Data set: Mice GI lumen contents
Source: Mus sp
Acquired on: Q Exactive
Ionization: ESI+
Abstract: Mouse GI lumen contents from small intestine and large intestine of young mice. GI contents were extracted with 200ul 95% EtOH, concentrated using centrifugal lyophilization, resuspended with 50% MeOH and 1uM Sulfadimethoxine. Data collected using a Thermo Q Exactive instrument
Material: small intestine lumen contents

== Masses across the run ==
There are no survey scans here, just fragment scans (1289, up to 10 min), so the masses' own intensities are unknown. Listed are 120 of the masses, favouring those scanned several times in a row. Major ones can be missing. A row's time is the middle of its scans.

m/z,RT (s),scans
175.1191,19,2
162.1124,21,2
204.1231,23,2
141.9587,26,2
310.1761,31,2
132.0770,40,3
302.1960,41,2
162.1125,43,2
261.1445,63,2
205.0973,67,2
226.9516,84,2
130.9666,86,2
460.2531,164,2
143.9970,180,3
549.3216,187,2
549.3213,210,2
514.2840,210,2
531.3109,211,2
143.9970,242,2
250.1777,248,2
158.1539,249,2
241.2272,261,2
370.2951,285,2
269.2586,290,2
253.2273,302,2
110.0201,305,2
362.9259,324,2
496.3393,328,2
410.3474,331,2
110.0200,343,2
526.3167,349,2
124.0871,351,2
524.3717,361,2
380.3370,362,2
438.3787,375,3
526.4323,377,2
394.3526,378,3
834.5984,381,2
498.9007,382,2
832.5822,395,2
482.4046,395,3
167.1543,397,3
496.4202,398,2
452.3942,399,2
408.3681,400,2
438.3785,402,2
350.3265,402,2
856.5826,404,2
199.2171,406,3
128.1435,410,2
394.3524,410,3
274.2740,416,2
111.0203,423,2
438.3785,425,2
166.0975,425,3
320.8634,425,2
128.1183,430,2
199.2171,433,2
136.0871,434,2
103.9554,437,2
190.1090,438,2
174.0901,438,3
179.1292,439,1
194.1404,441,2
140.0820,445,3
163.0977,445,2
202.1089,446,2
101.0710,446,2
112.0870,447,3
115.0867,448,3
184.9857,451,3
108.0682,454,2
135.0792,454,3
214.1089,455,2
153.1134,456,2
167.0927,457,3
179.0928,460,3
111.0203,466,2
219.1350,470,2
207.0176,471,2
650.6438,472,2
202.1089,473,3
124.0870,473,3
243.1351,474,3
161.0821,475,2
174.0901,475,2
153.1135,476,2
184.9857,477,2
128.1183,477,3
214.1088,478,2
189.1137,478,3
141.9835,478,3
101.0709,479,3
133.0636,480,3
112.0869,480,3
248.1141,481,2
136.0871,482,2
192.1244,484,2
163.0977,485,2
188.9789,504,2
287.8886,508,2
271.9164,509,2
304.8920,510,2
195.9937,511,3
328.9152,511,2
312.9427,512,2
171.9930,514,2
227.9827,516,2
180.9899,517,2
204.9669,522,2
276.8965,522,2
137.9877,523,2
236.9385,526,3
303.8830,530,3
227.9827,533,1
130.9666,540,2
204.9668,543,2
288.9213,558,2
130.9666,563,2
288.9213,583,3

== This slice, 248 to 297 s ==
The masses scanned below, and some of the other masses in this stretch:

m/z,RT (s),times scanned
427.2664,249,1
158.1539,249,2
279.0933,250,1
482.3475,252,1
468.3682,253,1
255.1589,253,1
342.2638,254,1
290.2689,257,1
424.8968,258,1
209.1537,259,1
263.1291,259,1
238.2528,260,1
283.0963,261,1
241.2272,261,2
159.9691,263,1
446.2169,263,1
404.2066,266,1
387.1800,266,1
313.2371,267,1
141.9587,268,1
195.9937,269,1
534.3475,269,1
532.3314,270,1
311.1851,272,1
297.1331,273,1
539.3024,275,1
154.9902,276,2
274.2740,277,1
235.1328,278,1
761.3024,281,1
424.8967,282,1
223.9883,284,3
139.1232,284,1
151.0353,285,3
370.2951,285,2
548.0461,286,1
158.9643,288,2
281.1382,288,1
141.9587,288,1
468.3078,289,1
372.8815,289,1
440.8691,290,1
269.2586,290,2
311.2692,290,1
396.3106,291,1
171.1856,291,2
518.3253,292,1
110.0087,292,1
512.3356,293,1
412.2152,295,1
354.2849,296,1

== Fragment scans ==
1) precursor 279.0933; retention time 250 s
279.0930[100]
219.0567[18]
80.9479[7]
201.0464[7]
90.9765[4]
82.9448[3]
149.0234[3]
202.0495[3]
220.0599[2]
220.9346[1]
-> Tentative composition C18H16OP+.

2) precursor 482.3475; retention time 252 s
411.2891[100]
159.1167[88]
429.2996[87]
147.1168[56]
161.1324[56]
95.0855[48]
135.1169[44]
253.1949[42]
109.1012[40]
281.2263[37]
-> Level 3: related to the [M+NH4]+ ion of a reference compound, CCC1C(O)C2C(CC(O)C3(C)C(C(C)CC(C)C(=O)O)CCC23)C2(C)CCC(O)CC12, with +O -H2 (+13.9793 Da). So [M+NH4]+ of C27H44O6. The link is tentative.
Peak assignments:
95.0855 = C7H11+
109.1012 = C8H13+
135.1169 = C10H15+
147.1168 = C11H15+
159.1167 = C12H15+
161.1324 = C12H17+
253.1949 = C19H25+
411.2891 = C27H39O3+
429.2996 = C27H41O4+ (loss of 2 H2O + NH3)

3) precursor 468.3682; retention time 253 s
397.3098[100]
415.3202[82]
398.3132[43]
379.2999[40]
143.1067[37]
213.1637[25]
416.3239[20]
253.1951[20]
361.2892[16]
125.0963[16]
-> C27H50NO5+; most likely C27H46O5 as [M+NH4]+. No structure assigned. Class: Steroids and steroid derivatives.
Peak assignments:
125.0963 = C8H13O+
143.1067 = C8H15O2+
213.1637 = C16H21+
253.1951 = C19H25+
379.2999 = C27H39O+
397.3098 = C27H41O2+
415.3202 = C27H43O3+ (loss of 2 H2O + NH3)
Structure candidates for C27H46O5 [M+NH4]+, most likely first:
CC(CCC(=O)C(C)(C)O)C1CCC2C3C(O)CC4CC(O)CCC4(C)C3CC(O)C12C 0.38
Anhydroscymnol, CC(CCC1OCC1CO)C1CCC2C3C(O)CC4CC(O)CCC4(C)C3CC(O)C12C 0.10
5-Cholestene-3beta,7alpha,12alpha,25,26-pentol, CC(CCCC(C)(O)CO)C1CCC2C3C(O)C=C4CC(O)CCC4(C)C3CC(O)C12C 0.04
3alpha,7alpha,12alpha,24-tetrahydroxy-5beta-cholestan-26-al, CC(C=O)C(O)CCC(C)C1CCC2C3C(O)CC4CC(O)CCC4(C)C3CC(O)C12C 0.04
none of these 0.44

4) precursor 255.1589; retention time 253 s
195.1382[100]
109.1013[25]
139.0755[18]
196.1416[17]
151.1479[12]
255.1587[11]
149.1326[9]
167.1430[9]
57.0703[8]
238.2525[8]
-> The ion is C14H23O4+.
Peak assignments:
57.0703 = C4H9+
109.1013 = C8H13+
139.0755 = C8H11O2+
149.1326 = C11H17+
151.1479 = C11H19+
167.1430 = C11H19O+ (loss of C3H4O3)
195.1382 = C12H19O2+ (loss of C2H4O2)
255.1587 = C14H23O4+ precursor

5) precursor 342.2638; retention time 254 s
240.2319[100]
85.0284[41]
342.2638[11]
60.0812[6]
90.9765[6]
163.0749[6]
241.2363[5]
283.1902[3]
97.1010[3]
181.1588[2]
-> acylcarnitine; CAR 12:1; C19H35NO4; [M+H]+.
Peak assignments:
60.0812 = C3H10N+
85.0284 = C4H5O2+
163.0749 = C10H11O2+
240.2319 = C15H30NO+
342.2638 = C19H36NO4+ precursor

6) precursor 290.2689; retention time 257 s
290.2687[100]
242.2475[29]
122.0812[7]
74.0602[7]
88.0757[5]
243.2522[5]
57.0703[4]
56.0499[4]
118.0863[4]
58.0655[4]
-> The ion is C16H36NO3+. Class: Organonitrogen compounds.
Peak assignments:
56.0499 = C3H6N+
57.0703 = C4H9+
58.0655 = C3H8N+
74.0602 = C3H8NO+
88.0757 = C4H10NO+
118.0863 = C5H12NO2+
122.0812 = C4H12NO3+
242.2475 = C15H32NO+ (loss of CH4O2)
290.2687 = C16H36NO3+ precursor

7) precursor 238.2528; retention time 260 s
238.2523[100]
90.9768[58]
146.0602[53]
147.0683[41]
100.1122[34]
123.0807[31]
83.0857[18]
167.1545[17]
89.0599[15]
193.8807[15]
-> Tentative composition C16H32N+. Possibly formed in the source. Some main peaks are unassigned, so the spectrum may be mixed.

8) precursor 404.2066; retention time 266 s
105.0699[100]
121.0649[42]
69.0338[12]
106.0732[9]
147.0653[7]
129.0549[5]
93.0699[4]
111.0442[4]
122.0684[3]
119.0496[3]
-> C22H30NO6+; most likely C22H26O6 as [M+NH4]+. No structure assigned.
Peak assignments:
69.0338 = C4H5O+
105.0699 = C8H9+
121.0649 = C8H9O+
129.0549 = C6H9O3+
147.0653 = C6H11O4+
Structure candidates for C22H26O6 [M+NH4]+, most likely first:
Cc1ccc(C2OC3COC(c4ccc(C)cc4)OC3C(C(O)CO)O2)cc1 0.47
Cc1ccc(C2OCC(C(O)C(O)C3COC(c4ccc(C)cc4)O3)O2)cc1 0.09
Cc1ccccc1C1OC2COC(c3ccccc3C)OC2C(C(O)CO)O1 0.04
Cc1ccc(C2OCC(C3OC(c4ccc(C)cc4)OC3C(O)CO)O2)cc1 0.03
none of these 0.37

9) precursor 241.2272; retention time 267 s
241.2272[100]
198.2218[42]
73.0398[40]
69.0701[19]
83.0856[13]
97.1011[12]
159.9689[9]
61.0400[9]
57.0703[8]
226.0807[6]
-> C14H29N2O+; most likely C14H28N2O as [M+H]+. No structure assigned.
Peak assignments:
57.0703 = C4H9+
69.0701 = C5H9+
73.0398 = C2H5N2O+
83.0856 = C6H11+
97.1011 = C7H13+
198.2218 = C13H28N+ (loss of HNCO)
241.2272 = C14H29N2O+ precursor
Structure candidates for C14H28N2O [M+H]+, most likely first:
5,5-dipentyl-1,3-diazinan-2-one, CCCCCC1(CCCCC)CNC(=O)NC1 0.08
4-undecylimidazolidin-2-one, CCCCCCCCCCCC1CNC(=O)N1 0.08
none of these 0.84

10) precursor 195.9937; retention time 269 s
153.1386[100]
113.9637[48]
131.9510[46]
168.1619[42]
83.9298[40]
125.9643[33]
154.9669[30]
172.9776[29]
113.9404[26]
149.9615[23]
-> Reads as inorganic or metal-containing ion.

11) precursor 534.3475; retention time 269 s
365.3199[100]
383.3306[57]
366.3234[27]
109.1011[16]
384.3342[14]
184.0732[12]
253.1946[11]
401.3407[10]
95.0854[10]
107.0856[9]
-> Tentative composition C27H52NO7S+. A better scan would help confirm this.

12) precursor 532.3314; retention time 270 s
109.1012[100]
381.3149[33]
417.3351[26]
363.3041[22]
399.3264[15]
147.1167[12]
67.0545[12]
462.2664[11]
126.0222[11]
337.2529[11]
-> Low-mass fragments fit 147.1167 C11H15+, 109.1012 C8H13+, 67.0545 C5H7+.

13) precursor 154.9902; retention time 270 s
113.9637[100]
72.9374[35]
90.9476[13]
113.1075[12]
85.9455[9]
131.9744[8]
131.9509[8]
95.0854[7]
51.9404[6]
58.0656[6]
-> Reads as inorganic or metal-containing ion.

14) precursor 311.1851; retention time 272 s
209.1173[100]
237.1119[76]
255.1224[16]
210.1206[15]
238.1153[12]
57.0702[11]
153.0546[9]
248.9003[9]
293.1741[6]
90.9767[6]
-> C17H27O5+; most likely C17H26O5 as [M+H]+. No structure assigned.
Peak assignments:
57.0702 = C4H9+
153.0546 = C8H9O3+
209.1173 = C12H17O3+
237.1119 = C13H17O4+ (loss of C4H10O)
255.1224 = C13H19O5+ (loss of C4H8)
293.1741 = C17H25O4+ (loss of H2O)

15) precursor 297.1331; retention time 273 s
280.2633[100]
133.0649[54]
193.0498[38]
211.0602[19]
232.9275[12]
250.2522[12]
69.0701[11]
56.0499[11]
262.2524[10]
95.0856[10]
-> Tentative composition C15H21O6+. The call may need more than this one scan. Some main peaks are unassigned, so the spectrum may be mixed.

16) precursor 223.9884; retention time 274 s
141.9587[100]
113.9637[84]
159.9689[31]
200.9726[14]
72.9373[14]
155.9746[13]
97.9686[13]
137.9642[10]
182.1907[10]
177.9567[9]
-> Reads as inorganic or metal-containing ion.

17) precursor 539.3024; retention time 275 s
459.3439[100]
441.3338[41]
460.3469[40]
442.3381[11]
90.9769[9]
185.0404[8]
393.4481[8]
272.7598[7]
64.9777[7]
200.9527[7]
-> Tentative composition C27H48NaO7S+. This ion alone may not settle the call.
Peak assignments:
441.3338 = C27H46NaO3+ (loss of H2O4S)
459.3439 = C27H48NaO4+ (loss of SO3)

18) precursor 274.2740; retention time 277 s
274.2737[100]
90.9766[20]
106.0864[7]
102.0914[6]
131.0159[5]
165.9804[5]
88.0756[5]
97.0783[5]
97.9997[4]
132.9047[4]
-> Tentative composition C16H36NO2+.

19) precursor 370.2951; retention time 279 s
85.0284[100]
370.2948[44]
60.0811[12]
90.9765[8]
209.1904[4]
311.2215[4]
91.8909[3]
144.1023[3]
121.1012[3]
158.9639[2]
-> Level 3: CAR 14:1 | C21H39NO4 | [M+H]+.
Peak assignments:
60.0811 = C3H10N+
85.0284 = C4H5O2+
209.1904 = C14H25O+
311.2215 = C18H31O4+ (loss of C3H9N)
370.2948 = C21H40NO4+ precursor

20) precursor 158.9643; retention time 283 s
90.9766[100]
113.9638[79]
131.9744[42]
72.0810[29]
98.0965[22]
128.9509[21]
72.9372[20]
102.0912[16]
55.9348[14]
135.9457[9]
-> Reads as salt cluster ion.

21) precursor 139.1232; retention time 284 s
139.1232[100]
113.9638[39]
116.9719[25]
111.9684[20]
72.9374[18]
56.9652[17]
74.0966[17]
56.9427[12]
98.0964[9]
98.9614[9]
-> Tentative composition C8H15N2+. The call may need more than this one scan. Some main peaks are unassigned, so the spectrum may be mixed.

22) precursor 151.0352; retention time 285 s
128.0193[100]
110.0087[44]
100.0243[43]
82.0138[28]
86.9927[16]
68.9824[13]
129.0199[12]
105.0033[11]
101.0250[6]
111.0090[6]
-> Reads as magnesium adduct ion (MgC5H7N2O2+).

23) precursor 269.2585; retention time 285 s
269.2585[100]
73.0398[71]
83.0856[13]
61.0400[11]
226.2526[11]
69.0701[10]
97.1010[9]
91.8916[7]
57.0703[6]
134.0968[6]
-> C16H33N2O+; most likely C16H32N2O as [M+H]+. No structure assigned.
Peak assignments:
57.0703 = C4H9+
69.0701 = C5H9+
73.0398 = C2H5N2O+
83.0856 = C6H11+
97.1010 = C7H13+
134.0968 = C9H12N+
226.2526 = C15H32N+ (loss of HNCO)
269.2585 = C16H33N2O+ precursor

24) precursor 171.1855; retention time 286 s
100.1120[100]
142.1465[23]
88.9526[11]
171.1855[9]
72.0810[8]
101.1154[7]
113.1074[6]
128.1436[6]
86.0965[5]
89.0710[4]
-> C10H23N2+; most likely C10H22N2 as [M+H]+. No structure assigned.
Peak assignments:
72.0810 = C4H10N+ (loss of C6H13N)
86.0965 = C5H12N+ (loss of C5H11N)
100.1120 = C6H14N+ (loss of C4H9N)
113.1074 = C6H13N2+ (loss of C4H10)
128.1436 = C8H18N+ (loss of C2H5N)
171.1855 = C10H23N2+ precursor
Structure candidates for C10H22N2 [M+H]+, most likely first:
N,N,N',N'-tetraethylethene-1,2-diamine, CCN(C=CN(CC)CC)CC 0.17
none of these 0.83

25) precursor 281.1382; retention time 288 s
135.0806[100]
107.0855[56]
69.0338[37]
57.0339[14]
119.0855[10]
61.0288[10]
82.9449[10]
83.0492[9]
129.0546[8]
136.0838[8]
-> The ion is C15H21O5+.
Peak assignments:
57.0339 = C3H5O+
61.0288 = C2H5O2+
69.0338 = C4H5O+
83.0492 = C5H7O+
107.0855 = C8H11+
119.0855 = C9H11+
129.0546 = C6H9O3+
135.0806 = C9H11O+
Structure candidates for C15H22O6 [M+H-H2O]+, most likely first:
Cc1ccc(C2OC(CO)C(O)C(C(O)CO)O2)cc1C 0.27
Cc1ccc(C2OCC(O)C(C(O)C(O)CO)O2)cc1C 0.09
Cc1ccc(C2OCC(O)C(C(O)C(O)CO)O2)c(C)c1 0.07
none of these 0.57

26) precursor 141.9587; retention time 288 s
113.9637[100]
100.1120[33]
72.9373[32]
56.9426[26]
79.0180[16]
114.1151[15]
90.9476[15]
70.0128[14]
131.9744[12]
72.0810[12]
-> Reads as inorganic or metal-containing ion.

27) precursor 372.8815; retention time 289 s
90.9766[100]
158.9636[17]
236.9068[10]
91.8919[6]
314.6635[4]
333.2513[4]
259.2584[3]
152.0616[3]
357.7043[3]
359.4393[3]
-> Reads as inorganic or metal-containing ion.

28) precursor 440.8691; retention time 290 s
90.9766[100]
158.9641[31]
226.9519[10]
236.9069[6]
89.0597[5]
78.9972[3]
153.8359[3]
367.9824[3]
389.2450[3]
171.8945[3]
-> Reads as inorganic or metal-containing ion.

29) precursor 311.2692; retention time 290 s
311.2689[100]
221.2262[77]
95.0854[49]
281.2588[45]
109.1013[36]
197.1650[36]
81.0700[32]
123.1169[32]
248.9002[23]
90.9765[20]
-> The ion is C18H35N2O2+.
Peak assignments:
81.0700 = C6H9+
95.0854 = C7H11+
109.1013 = C8H13+
123.1169 = C9H15+
197.1650 = C11H21N2O+
221.2262 = C16H29+ (loss of C2H6N2O2)
281.2588 = C17H33N2O+ (loss of CH2O)
311.2689 = C18H35N2O2+ precursor

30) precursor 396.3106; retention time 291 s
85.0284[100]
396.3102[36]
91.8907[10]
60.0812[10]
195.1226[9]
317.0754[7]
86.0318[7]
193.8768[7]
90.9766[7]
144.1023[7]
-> The ion is C23H42NO4+. Class: Fatty Acyls.
Peak assignments:
60.0812 = C3H10N+
85.0284 = C4H5O2+
144.1023 = C7H14NO2+
396.3102 = C23H42NO4+ precursor

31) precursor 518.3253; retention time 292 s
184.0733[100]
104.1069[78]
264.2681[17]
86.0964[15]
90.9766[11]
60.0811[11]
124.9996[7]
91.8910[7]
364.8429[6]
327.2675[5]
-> LPC 18:3, C26H48NO7P, [M+H]+; lysophosphatidylcholine by its class-specific fragments. Double-bond position and branching are not determined.
Peak assignments:
60.0811 = C3H10N+
86.0964 = C5H12N+
104.1069 = C5H14NO+
124.9996 = C2H6O4P+
184.0733 = C5H15NO4P+
264.2681 = C18H34N+
327.2675 = C23H35O+

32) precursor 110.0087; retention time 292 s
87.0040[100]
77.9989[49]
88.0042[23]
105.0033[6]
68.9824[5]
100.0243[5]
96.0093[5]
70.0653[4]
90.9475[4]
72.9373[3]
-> Reads as magnesium adduct ion (MgC3H4NO2+).

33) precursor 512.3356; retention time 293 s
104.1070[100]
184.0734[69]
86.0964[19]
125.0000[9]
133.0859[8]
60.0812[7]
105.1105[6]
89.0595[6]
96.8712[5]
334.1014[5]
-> Tentatively the lipid LPC 16:0;O (C24H50NO8P, [M+H]+).
Peak assignments:
60.0812 = C3H10N+
86.0964 = C5H12N+
89.0595 = C4H9O2+
104.1070 = C5H14NO+
125.0000 = C2H6O4P+
133.0859 = C6H13O3+
184.0734 = C5H15NO4P+

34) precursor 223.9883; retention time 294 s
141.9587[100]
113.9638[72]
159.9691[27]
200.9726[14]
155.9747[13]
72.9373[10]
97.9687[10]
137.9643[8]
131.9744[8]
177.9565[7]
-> Reads as inorganic or metal-containing ion.

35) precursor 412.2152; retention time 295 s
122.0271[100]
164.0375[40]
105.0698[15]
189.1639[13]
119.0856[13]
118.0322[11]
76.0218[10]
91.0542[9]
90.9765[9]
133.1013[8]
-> C21H34NO5S+; most likely C21H33NO5S as [M+H]+. No structure assigned. Class: Carboxylic acids and derivatives.
Peak assignments:
76.0218 = C2H6NS+
91.0542 = C7H7+
105.0698 = C8H9+
118.0322 = C4H8NOS+
119.0856 = C9H11+
122.0271 = C3H8NO2S+
133.1013 = C10H13+
164.0375 = C5H10NO3S+
189.1639 = C14H21+
Structure candidates for C21H33NO5S [M+H]+, most likely first:
CCCCCCCC=CC=CC=CC(CC(=O)O)SCC(NC(C)=O)C(=O)O (in silico) 0.14
CCCCCC=CC=CC=CC(CCCC(=O)O)SCC(NC(C)=O)C(=O)O (in silico) 0.03
none of these 0.83

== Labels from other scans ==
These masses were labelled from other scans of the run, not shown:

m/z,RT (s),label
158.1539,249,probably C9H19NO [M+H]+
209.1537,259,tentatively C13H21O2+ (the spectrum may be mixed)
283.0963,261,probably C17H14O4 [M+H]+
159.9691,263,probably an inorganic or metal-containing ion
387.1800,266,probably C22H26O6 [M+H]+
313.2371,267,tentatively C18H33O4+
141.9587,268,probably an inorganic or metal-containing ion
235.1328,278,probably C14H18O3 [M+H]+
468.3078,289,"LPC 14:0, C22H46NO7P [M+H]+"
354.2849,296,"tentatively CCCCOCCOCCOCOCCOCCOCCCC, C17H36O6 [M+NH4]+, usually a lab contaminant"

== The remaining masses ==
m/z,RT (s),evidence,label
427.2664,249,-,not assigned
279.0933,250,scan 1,tentatively C18H16OP+
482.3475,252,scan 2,probably C27H44O6 [M+NH4]+
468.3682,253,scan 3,probably C27H46O5 [M+NH4]+
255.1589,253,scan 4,C14H23O4+
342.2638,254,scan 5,"CAR 12:1, C19H35NO4 [M+H]+"
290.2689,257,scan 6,C16H36NO3+
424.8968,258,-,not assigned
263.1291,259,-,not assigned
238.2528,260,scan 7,tentatively C16H32N+ (the spectrum may be mixed)
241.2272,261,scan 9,probably C14H28N2O [M+H]+
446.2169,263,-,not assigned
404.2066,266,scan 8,probably C22H26O6 [M+NH4]+
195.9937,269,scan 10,probably an inorganic or metal-containing ion
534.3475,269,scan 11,tentatively C27H52NO7S+
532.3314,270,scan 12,not assigned
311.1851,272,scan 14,probably C17H26O5 [M+H]+
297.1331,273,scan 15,tentatively C15H21O6+ (the spectrum may be mixed)
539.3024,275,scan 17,tentatively C27H48NaO7S+
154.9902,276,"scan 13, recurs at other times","probably an inorganic or metal-containing ion (perhaps background, or a peak's tail)"
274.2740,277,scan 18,tentatively C16H36NO2+
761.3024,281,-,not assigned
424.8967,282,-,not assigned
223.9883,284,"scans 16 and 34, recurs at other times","probably an inorganic or metal-containing ion (perhaps background, or a peak's tail)"
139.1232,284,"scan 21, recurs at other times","tentatively C8H15N2+ (the spectrum may be mixed) (perhaps background, or a peak's tail)"
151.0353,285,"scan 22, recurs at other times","probably a magnesium adduct ion (perhaps background, or a peak's tail)"
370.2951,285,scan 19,"CAR 14:1, C21H39NO4 [M+H]+"
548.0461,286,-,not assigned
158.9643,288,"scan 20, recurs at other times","probably a salt cluster ion (perhaps background, or a peak's tail)"
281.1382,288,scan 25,C15H21O5+
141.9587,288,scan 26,probably an inorganic or metal-containing ion
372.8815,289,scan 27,probably an inorganic or metal-containing ion
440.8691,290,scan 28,probably an inorganic or metal-containing ion
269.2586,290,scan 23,probably C16H32N2O [M+H]+
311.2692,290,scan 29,C18H35N2O2+
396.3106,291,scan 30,C23H42NO4+
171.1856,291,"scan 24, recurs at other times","probably C10H22N2 [M+H]+ (perhaps background, or a peak's tail)"
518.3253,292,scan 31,"LPC 18:3, C26H48NO7P [M+H]+"
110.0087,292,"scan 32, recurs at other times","probably a magnesium adduct ion (perhaps background, or a peak's tail)"
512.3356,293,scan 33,"tentatively LPC 16:0;O, C24H50NO8P [M+H]+"
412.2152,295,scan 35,probably C21H33NO5S [M+H]+